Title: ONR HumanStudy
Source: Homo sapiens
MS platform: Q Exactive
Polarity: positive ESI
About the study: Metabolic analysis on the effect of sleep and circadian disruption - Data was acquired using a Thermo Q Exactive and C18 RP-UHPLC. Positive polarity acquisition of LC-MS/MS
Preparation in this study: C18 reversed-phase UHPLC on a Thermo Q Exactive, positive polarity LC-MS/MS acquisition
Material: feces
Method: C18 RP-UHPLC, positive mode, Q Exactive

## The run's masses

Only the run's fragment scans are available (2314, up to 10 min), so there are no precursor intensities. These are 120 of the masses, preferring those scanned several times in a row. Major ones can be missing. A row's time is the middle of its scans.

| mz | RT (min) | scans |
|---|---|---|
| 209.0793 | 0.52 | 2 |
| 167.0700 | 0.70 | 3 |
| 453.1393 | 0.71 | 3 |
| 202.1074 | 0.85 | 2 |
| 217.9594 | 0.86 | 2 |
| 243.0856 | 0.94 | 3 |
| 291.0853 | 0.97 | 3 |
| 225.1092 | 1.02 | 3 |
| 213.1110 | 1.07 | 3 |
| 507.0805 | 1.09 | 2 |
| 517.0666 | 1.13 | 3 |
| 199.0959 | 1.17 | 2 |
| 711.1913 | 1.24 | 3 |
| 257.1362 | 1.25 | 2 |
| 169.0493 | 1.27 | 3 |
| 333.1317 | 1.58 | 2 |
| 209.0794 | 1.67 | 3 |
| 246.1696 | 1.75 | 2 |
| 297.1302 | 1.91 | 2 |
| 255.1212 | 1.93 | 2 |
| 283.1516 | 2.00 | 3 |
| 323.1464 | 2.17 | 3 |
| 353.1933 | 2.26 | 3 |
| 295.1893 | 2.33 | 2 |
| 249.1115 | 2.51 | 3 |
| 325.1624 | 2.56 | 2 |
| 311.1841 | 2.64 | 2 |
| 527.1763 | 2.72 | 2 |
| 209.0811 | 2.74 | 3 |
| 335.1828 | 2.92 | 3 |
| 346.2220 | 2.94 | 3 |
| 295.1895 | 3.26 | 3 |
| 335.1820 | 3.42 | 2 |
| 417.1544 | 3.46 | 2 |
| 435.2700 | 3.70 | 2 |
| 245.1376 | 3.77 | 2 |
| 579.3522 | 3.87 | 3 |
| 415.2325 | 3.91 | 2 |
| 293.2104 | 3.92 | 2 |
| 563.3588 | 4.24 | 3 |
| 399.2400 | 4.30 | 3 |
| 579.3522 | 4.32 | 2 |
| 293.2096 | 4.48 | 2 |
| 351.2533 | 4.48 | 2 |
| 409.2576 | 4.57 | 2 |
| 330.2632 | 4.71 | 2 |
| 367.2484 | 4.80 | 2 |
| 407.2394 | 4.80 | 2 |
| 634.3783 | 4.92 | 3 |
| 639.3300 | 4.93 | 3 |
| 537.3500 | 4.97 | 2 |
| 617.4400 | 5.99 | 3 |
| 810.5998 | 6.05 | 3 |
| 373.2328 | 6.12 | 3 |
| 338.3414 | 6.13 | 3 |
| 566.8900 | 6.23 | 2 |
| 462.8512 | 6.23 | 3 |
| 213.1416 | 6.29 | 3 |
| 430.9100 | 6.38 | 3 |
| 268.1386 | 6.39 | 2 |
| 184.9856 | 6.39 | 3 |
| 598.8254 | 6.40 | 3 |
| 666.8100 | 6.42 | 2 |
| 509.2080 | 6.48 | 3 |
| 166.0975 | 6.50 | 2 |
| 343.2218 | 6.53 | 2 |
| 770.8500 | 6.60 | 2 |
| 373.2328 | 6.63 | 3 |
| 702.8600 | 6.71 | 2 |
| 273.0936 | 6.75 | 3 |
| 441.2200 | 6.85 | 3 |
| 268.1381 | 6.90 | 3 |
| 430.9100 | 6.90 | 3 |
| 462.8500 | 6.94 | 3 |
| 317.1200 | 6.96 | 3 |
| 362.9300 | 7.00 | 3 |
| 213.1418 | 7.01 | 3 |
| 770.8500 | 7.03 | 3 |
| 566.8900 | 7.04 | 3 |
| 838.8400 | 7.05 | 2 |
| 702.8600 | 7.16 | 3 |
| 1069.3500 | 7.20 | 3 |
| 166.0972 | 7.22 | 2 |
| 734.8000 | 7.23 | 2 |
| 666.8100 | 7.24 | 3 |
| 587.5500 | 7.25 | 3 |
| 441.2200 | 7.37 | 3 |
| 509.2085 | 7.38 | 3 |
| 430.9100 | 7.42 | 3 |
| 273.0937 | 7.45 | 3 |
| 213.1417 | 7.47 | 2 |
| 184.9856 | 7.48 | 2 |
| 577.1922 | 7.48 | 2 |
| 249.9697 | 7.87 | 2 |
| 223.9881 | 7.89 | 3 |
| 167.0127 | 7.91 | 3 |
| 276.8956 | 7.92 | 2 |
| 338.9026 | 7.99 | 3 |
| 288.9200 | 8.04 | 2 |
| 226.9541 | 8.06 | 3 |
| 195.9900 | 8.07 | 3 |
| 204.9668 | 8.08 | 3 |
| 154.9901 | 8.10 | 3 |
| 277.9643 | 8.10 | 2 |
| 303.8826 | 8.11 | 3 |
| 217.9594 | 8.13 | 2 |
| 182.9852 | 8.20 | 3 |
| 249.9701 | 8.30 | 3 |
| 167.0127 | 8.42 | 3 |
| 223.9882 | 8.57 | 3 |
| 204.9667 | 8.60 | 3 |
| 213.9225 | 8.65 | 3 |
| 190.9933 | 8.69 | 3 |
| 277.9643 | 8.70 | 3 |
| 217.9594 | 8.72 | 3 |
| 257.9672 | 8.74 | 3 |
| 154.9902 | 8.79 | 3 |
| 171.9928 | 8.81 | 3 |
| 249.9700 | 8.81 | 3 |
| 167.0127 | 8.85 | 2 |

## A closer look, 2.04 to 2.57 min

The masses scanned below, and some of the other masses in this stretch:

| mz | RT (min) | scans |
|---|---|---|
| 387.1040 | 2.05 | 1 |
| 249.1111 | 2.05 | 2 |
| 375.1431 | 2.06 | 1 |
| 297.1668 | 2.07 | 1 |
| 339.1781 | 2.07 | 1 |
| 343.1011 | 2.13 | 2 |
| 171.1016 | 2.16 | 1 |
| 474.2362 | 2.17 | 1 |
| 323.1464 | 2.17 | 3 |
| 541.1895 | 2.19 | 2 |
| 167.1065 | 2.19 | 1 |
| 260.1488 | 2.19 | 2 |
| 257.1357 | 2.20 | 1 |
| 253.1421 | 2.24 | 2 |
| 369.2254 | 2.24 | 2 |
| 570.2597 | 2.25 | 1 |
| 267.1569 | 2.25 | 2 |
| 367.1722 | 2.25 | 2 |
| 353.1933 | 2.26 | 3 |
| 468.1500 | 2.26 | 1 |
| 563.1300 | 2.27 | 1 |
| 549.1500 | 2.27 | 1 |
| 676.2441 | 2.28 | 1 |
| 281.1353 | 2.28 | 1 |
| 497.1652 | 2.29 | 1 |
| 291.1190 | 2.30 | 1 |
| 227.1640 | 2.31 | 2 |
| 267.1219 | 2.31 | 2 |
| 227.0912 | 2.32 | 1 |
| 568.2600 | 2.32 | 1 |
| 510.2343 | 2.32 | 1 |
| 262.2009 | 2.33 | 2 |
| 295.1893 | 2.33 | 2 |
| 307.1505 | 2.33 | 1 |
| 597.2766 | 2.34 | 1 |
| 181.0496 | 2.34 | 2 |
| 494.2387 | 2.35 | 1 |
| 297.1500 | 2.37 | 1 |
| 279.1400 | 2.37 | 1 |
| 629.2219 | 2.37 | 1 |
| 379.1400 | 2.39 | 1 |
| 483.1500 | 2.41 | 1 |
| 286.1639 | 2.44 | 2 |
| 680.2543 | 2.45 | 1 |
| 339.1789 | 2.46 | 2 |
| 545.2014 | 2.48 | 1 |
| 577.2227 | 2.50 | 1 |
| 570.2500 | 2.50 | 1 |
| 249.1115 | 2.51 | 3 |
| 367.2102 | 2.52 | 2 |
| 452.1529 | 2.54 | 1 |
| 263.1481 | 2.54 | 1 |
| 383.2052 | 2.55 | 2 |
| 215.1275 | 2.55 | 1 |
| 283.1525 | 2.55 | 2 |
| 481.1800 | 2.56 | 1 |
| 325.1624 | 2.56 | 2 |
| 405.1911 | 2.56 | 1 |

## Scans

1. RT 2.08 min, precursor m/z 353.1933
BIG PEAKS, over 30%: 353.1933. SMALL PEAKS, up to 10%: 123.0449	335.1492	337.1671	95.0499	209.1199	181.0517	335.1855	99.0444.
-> Tentative composition C17H30NaO6+. A better scan would help confirm this.

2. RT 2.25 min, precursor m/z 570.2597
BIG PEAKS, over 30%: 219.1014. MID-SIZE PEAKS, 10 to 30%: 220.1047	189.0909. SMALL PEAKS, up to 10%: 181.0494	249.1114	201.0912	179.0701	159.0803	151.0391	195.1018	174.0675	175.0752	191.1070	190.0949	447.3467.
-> [M+NH4]+ of C27H36O12; a weak lead is 5'-Methoxyisolariciresinol 3alpha-O-beta-glucopyranoside, COc1cc2c(cc1O)C(c1cc(OC)c(O)c(OC)c1)C(COC1OC(CO)C(O)C(O)C1O)C(CO)C2 or something close to it. (p = 0.53).
Ranked candidates for C27H36O12 [M+NH4]+:
5'-Methoxyisolariciresinol 3alpha-O-beta-glucopyranoside, COc1cc2c(cc1O)C(c1cc(OC)c(O)c(OC)c1)C(COC1OC(CO)C(O)C(O)C1O)C(CO)C2 0.18
Lyoniside, COc1cc(C2c3c(cc(OC)c(O)c3OC)CC(CO)C2COC2OCC(O)C(O)C2O)cc(OC)c1O 0.13
other 0.69
Annotated peaks:
181.0494 C9H9O4+
189.0909 C12H13O2+
219.1014 C13H15O3+
249.1114 C14H17O4+

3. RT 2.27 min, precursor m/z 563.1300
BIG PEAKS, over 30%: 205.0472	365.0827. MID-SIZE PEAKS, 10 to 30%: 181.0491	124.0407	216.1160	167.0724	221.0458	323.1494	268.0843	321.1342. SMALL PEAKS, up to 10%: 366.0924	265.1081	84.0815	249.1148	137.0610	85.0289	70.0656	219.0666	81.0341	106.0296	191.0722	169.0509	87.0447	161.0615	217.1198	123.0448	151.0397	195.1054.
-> Low-mass fragments fit 123.0448 C7H7O2+, 87.0447 C4H7O2+, 85.0289 C4H5O2+, 84.0815 C5H10N+, 81.0341 C5H5O+, 70.0656 C4H8N+.

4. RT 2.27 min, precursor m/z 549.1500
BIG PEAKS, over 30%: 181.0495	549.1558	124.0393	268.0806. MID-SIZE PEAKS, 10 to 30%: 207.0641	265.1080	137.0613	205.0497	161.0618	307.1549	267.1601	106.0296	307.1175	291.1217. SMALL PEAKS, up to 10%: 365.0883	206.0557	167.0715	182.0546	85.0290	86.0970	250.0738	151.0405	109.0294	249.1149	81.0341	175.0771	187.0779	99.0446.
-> Low-mass fragments fit 109.0294 C6H5O2+, 86.0970 C5H12N+, 85.0290 C4H5O2+, 81.0341 C5H5O+.

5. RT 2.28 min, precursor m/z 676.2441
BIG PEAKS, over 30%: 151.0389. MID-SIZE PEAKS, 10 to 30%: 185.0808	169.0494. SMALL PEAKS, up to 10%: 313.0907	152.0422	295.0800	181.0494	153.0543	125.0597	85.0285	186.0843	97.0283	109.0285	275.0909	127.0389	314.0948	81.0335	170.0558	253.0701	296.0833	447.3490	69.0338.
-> Ion C29H42NO17+, likely [M+NH4]+ of C29H38O17; structure open. (p = 0.89).
Annotated peaks:
151.0389 C8H7O3+
153.0543 C8H9O3+
169.0494 C8H9O4+
181.0494 C9H9O4+
185.0808 C9H13O4+
295.0800 C14H15O7+
313.0907 C14H17O8+

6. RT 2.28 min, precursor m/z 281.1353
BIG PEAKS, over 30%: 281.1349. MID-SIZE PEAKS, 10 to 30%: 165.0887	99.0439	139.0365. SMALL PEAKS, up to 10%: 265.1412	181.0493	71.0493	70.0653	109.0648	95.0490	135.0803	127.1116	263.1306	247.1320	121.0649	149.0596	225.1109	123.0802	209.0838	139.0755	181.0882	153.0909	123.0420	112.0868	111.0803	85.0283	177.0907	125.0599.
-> Low-mass fragments fit 85.0283 C4H5O2+, 70.0653 C4H8N+.

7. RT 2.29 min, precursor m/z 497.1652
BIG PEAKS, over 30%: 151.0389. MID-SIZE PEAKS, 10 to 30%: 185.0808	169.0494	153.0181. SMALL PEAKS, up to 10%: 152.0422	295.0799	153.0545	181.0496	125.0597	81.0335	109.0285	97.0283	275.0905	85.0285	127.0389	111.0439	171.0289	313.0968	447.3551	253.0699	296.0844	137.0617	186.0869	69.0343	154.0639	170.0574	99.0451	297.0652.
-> [M+H]+ of C23H28O12; a weak lead is COc1cc(C(=O)OCC2OC(Oc3cc(OC)c(OC)c(OC)c3)C(O)C(O)C2O)ccc1O or something close to it. (p = 0.53). Class: Tannins.
Ranked candidates for C23H28O12 [M+H]+:
COc1cc(C(=O)OCC2OC(Oc3cc(OC)c(OC)c(OC)c3)C(O)C(O)C2O)ccc1O 0.33
other 0.67
Annotated peaks:
125.0597 C7H9O2+
151.0389 C8H7O3+
153.0181 C7H5O4+
153.0545 C8H9O3+
169.0494 C8H9O4+
181.0496 C9H9O4+
185.0808 C9H13O4+
295.0799 C14H15O7+

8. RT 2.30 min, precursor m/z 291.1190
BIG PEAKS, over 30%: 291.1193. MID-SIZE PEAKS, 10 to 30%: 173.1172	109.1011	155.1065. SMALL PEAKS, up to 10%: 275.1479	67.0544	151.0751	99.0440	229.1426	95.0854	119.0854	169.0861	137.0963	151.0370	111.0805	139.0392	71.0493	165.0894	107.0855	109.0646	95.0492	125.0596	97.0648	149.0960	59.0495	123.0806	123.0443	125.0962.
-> Tentative composition C11H19N2O7+. The call may need more than this one scan. (p = 0.54).
Ranked candidates:
Chrysopine, NC(=O)CCC1NCC2(OCC(O)C(O)C2O)OC1=O as [M+H]+ 0.11
NC(=O)CCC(NCC(=O)C(O)C(O)C(O)CO)C(=O)O as [M+H-H2O]+ 0.10
other 0.79
Annotated peaks:
59.0495 C3H7O+
67.0544 C5H7+
71.0493 C4H7O+
95.0492 C6H7O+
95.0854 C7H11+
97.0648 C6H9O+
99.0440 C5H7O2+
107.0855 C8H11+
109.0646 C7H9O+
109.1011 C8H13+
111.0805 C7H11O+
119.0854 C9H11+
123.0443 C7H7O2+
125.0596 C7H9O2+
137.0963 C9H13O+
139.0392 C7H7O3+
149.0960 C10H13O+
151.0751 C9H11O2+
155.1065 C9H15O2+
169.0861 C9H13O3+
173.1172 C9H17O3+
291.1193 precursor

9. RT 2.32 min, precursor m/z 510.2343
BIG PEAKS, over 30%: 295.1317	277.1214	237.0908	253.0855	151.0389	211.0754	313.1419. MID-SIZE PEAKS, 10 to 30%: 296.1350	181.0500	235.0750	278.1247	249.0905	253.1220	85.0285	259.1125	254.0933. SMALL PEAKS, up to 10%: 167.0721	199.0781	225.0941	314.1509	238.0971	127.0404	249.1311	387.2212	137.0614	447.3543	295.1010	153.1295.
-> Ion C25H36NO10+, likely [M+NH4]+ of C25H32O10; structure open. (p = 0.99).
Annotated peaks:
85.0285 C4H5O2+
151.0389 C8H7O3+
181.0500 C9H9O4+
211.0754 C14H11O2+
235.0750 C16H11O2+
237.0908 C16H13O2+
249.0905 C17H13O2+
253.0855 C16H13O3+
253.1220 C17H17O2+
254.0933 C16H14O3+•
259.1125 C19H15O+
277.1214 C19H17O2+
295.1010 C11H19O9+
313.1419 C19H21O4+

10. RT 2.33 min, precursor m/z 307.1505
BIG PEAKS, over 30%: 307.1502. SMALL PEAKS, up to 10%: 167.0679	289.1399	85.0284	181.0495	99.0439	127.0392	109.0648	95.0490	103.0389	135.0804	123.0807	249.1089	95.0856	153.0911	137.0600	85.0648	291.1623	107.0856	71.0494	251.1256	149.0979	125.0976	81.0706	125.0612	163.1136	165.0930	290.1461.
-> Ion C15H24NaO5+, likely [M+Na]+ of C15H24O5; structure open. (p = 0.88).
Annotated peaks:
71.0494 C4H7O+
81.0706 C6H9+
85.0284 C4H5O2+
85.0648 C5H9O+
95.0490 C6H7O+
95.0856 C7H11+
99.0439 C5H7O2+
103.0389 C4H7O3+
107.0856 C8H11+
109.0648 C7H9O+
127.0392 C6H7O3+
137.0600 C8H9O2+
153.0911 C9H13O2+
167.0679 C7H12NaO3+
181.0495 C9H9O4+
249.1089 C12H18NaO4+ (C3H6O lost)
251.1256 C12H20NaO4+ (C3H4O lost)
289.1399 C15H22NaO4+ (H2O lost)
307.1502 precursor

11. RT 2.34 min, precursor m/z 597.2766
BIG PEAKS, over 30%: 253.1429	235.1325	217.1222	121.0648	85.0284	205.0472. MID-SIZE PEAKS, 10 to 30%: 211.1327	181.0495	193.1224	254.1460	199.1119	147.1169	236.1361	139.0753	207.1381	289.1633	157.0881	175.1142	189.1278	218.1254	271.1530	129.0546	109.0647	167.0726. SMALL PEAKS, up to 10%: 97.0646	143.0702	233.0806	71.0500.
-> Tentative composition C26H45O15+. (p = 0.51).
Annotated peaks:
71.0500 C4H7O+
85.0284 C4H5O2+
97.0646 C6H9O+
109.0647 C7H9O+
121.0648 C8H9O+
129.0546 C6H9O3+
139.0753 C8H11O2+
143.0702 C7H11O3+
147.1169 C11H15+
181.0495 C9H9O4+
189.1278 C13H17O+
193.1224 C12H17O2+
199.1119 C14H15O+
207.1381 C13H19O2+
211.1327 C12H19O3+
217.1222 C14H17O2+
233.0806 C13H13O4+
235.1325 C14H19O3+
253.1429 C14H21O4+
271.1530 C14H23O5+
289.1633 C14H25O6+

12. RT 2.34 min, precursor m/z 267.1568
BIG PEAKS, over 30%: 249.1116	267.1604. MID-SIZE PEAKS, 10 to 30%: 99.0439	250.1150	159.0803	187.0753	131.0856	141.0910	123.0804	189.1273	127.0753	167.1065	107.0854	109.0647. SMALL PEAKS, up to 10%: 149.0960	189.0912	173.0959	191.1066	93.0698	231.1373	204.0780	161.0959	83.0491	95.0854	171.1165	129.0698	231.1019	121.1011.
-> Low-mass fragments fit 95.0854 C7H11+.

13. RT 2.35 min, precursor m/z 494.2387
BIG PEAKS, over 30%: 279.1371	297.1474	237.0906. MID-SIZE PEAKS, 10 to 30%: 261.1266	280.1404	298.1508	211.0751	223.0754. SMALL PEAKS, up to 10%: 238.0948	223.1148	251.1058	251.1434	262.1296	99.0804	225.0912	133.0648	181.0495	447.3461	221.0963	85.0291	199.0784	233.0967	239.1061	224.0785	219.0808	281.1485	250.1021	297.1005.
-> Composition C25H36NO9+; not identified further. (p = 1.00).
Annotated peaks:
99.0804 C6H11O+
211.0751 C14H11O2+
223.0754 C15H11O2+
225.0912 C15H13O2+
237.0906 C16H13O2+
251.1058 C17H15O2+
251.1434 C18H19O+
261.1266 C19H17O+
297.1474 C19H21O3+

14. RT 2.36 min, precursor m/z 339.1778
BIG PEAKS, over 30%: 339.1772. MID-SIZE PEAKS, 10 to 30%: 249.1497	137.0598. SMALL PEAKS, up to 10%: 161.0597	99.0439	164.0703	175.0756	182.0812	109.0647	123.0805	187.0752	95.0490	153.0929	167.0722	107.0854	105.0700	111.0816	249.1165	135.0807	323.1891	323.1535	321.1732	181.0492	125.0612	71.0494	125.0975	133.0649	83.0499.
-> Low-mass fragments fit 111.0816 C7H11O+, 107.0854 C8H11+, 105.0700 C8H9+, 83.0499 C5H7O+.

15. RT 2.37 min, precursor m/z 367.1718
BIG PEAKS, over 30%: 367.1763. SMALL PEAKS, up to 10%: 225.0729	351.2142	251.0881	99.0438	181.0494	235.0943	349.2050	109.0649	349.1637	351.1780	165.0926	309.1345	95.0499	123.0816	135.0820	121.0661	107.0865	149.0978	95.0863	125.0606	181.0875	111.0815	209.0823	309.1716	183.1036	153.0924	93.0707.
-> Low-mass fragments fit 125.0606 C7H9O2+, 111.0815 C7H11O+, 107.0865 C8H11+, 95.0863 C7H11+, 95.0499 C6H7O+, 93.0707 C7H9+.

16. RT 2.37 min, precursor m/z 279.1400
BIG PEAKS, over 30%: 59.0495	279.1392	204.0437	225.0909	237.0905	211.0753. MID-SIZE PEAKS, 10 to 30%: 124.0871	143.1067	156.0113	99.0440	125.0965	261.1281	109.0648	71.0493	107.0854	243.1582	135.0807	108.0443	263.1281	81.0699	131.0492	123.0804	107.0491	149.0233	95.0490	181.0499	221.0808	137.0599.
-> Tentative composition C19H19O2+. (p = 0.72).
Annotated peaks:
59.0495 C3H7O+
71.0493 C4H7O+
81.0699 C6H9+
95.0490 C6H7O+
99.0440 C5H7O2+
107.0491 C7H7O+
107.0854 C8H11+
109.0648 C7H9O+
131.0492 C9H7O+
137.0599 C8H9O2+
211.0753 C14H11O2+ (C5H8 lost)
225.0909 C15H13O2+ (C4H6 lost)
237.0905 C16H13O2+ (C3H6 lost)
261.1281 C19H17O+ (H2O lost)
279.1392 precursor

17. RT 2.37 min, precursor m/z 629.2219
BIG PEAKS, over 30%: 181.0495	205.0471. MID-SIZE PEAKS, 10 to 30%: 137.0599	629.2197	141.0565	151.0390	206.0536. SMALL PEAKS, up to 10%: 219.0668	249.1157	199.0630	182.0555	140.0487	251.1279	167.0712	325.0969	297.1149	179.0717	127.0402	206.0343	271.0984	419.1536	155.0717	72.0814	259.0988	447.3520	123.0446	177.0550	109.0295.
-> Tentative composition C30H38NaO13+. (p = 0.51).
Annotated peaks:
137.0599 C8H9O2+
151.0390 C8H7O3+
181.0495 C9H9O4+
205.0471 C9H10NaO4+
206.0536 C9H11NaO4+•
629.2197 precursor

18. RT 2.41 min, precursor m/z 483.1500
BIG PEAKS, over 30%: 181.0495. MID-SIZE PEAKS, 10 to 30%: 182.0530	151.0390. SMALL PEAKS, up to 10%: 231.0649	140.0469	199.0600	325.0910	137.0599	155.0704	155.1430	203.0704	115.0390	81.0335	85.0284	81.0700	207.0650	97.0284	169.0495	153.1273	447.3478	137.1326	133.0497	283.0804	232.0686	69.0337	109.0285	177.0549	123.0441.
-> Ion C22H27O12+, likely [M+H]+ of C22H26O12; structure open. (p = 0.99).
Ranked candidates for C22H26O12 [M+H]+:
COc1cc(OC2OC(COC(=O)c3cc(OC)c(O)c(OC)c3)C(O)C(O)C2O)ccc1O 0.13
4-Hydroxy-2-methoxyphenol 1-O-(6-O-syringoyl)glucoside, COc1cc(O)ccc1OC1OC(COC(=O)c2cc(OC)c(O)c(OC)c2)C(O)C(O)C1O 0.07
other 0.80
Annotated peaks:
151.0390 C8H7O3+
181.0495 C9H9O4+
231.0649 C13H11O4+

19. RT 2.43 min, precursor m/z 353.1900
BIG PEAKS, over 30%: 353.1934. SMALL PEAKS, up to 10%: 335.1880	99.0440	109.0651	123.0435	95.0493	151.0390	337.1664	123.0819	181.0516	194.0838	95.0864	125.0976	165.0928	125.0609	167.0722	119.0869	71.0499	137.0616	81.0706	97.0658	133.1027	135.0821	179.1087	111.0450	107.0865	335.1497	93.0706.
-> Low-mass fragments fit 111.0450 C6H7O2+, 107.0865 C8H11+, 97.0658 C6H9O+, 95.0864 C7H11+, 93.0706 C7H9+, 81.0706 C6H9+, 71.0499 C4H7O+.

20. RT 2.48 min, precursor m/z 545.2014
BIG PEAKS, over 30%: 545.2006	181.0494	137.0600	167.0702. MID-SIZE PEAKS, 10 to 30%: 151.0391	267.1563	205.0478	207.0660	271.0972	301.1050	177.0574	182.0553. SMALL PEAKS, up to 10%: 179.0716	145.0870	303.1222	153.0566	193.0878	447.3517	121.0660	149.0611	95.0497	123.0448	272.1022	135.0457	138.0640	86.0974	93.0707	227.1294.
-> Low-mass fragments fit 123.0448 C7H7O2+, 95.0497 C6H7O+, 93.0707 C7H9+, 86.0974 C5H12N+.

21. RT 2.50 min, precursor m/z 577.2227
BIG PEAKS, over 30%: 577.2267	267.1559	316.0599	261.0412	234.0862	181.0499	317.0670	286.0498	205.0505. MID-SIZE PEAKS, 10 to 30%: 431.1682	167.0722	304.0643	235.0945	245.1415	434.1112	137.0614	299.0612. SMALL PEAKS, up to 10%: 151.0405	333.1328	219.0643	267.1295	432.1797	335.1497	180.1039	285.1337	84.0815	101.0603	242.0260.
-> Ion C27H38NaO12+, likely [M+Na]+ of C27H38O12; structure open. (p = 0.72).
Annotated peaks:
101.0603 C5H9O2+
181.0499 C9H9O4+
205.0505 C11H9O4+
234.0862 C11H15NaO4+•
235.0945 C11H16NaO4+
261.0412 C13H9O6+
267.1559 C13H24NaO4+
285.1337 C14H21O6+
299.0612 C9H15O11+
316.0599 C16H12O7+•
317.0670 C16H13O7+
335.1497 C18H23O6+
431.1682 C21H28NaO8+
577.2267 precursor

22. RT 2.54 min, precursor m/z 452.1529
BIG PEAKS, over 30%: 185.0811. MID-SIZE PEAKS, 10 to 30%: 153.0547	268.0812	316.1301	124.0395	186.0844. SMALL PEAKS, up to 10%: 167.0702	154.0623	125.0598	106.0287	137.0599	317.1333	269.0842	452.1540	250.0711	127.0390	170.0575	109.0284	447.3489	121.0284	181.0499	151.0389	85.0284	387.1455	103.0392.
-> Ion C21H26NO10+, likely [M+H]+ of C21H25NO10; structure open. (p = 0.90).
Ranked candidates for C21H25NO10 [M+H]+:
COc1cc(OC2OC(COC(=O)c3cccnc3)C(O)C(O)C2O)cc(OC)c1OC (in silico) 0.22
other 0.78
Annotated peaks:
124.0395 C6H6NO2+
153.0547 C8H9O3+
167.0702 C9H11O3+
185.0811 C9H13O4+
268.0812 C12H14NO6+
316.1301 C18H20O5+•
452.1540 precursor

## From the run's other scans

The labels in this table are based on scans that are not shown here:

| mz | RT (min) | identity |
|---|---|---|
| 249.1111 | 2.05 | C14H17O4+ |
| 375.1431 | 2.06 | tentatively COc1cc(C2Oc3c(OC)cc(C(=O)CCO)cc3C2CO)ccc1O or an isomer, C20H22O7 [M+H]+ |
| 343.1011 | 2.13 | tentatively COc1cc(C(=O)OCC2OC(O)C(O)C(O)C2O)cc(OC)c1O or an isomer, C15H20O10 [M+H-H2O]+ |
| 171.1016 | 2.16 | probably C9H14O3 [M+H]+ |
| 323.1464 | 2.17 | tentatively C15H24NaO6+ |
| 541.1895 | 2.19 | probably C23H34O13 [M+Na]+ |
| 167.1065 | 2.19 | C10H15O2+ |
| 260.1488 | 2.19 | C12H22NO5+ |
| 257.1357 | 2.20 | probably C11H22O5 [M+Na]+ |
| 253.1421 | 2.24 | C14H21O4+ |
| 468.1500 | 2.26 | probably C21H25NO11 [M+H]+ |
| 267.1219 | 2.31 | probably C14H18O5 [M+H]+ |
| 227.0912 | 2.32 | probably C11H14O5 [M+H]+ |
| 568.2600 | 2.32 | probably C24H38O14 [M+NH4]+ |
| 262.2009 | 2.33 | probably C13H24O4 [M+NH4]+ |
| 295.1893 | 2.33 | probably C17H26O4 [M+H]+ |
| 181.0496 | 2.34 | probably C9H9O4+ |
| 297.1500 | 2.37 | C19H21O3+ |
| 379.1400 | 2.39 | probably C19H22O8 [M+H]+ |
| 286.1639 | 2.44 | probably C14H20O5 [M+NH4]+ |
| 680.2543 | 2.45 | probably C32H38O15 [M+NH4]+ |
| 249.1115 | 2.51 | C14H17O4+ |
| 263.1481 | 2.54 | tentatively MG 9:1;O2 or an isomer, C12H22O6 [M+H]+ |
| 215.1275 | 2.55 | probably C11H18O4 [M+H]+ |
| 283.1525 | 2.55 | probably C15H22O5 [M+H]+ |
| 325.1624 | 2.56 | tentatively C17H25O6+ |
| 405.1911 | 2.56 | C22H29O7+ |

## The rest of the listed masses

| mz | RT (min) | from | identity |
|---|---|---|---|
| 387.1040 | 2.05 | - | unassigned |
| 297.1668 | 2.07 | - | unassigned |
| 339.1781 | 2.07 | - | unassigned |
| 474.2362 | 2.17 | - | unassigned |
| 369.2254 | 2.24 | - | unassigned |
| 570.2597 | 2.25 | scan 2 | tentatively 5'-Methoxyisolariciresinol 3alpha-O-beta-glucopyranoside or an isomer, C27H36O12 [M+NH4]+ |
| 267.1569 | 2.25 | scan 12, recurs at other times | unassigned (perhaps background, or a peak's tail) |
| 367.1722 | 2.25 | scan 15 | unassigned |
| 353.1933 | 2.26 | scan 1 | tentatively C17H30NaO6+ |
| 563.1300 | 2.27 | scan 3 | unassigned |
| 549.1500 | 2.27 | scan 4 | unassigned |
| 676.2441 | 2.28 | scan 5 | probably C29H38O17 [M+NH4]+ |
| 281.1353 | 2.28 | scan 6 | unassigned |
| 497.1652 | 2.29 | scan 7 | tentatively COc1cc(C(=O)OCC2OC(Oc3cc(OC)c(OC)c(OC)c3)C(O)C(O)C2O)ccc1O or an isomer, C23H28O12 [M+H]+ |
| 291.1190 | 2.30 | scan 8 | tentatively C11H19N2O7+ |
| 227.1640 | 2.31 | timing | probably [M+H-H2O]+ of the molecule that gives 262.2009 (C13H24O4) |
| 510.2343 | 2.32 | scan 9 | probably C25H32O10 [M+NH4]+ |
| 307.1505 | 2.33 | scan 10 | probably C15H24O5 [M+Na]+ |
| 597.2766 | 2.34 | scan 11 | tentatively C26H45O15+ |
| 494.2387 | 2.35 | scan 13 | C25H36NO9+ |
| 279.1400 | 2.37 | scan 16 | tentatively C19H19O2+ |
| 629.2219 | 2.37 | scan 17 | tentatively C30H38NaO13+ |
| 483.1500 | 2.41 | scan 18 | probably C22H26O12 [M+H]+ |
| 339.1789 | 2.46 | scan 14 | unassigned |
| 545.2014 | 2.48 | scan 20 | unassigned |
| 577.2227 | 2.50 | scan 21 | probably C27H38O12 [M+Na]+ |
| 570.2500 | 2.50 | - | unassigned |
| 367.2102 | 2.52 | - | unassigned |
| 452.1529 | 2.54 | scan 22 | probably C21H25NO10 [M+H]+ |
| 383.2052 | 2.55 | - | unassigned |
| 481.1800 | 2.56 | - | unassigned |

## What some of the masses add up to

- At 2.33 min, 2 masses probably come from one molecule, C13H24O4: 262.2009 [M+NH4]+ and 227.1640 [M+H-H2O]+.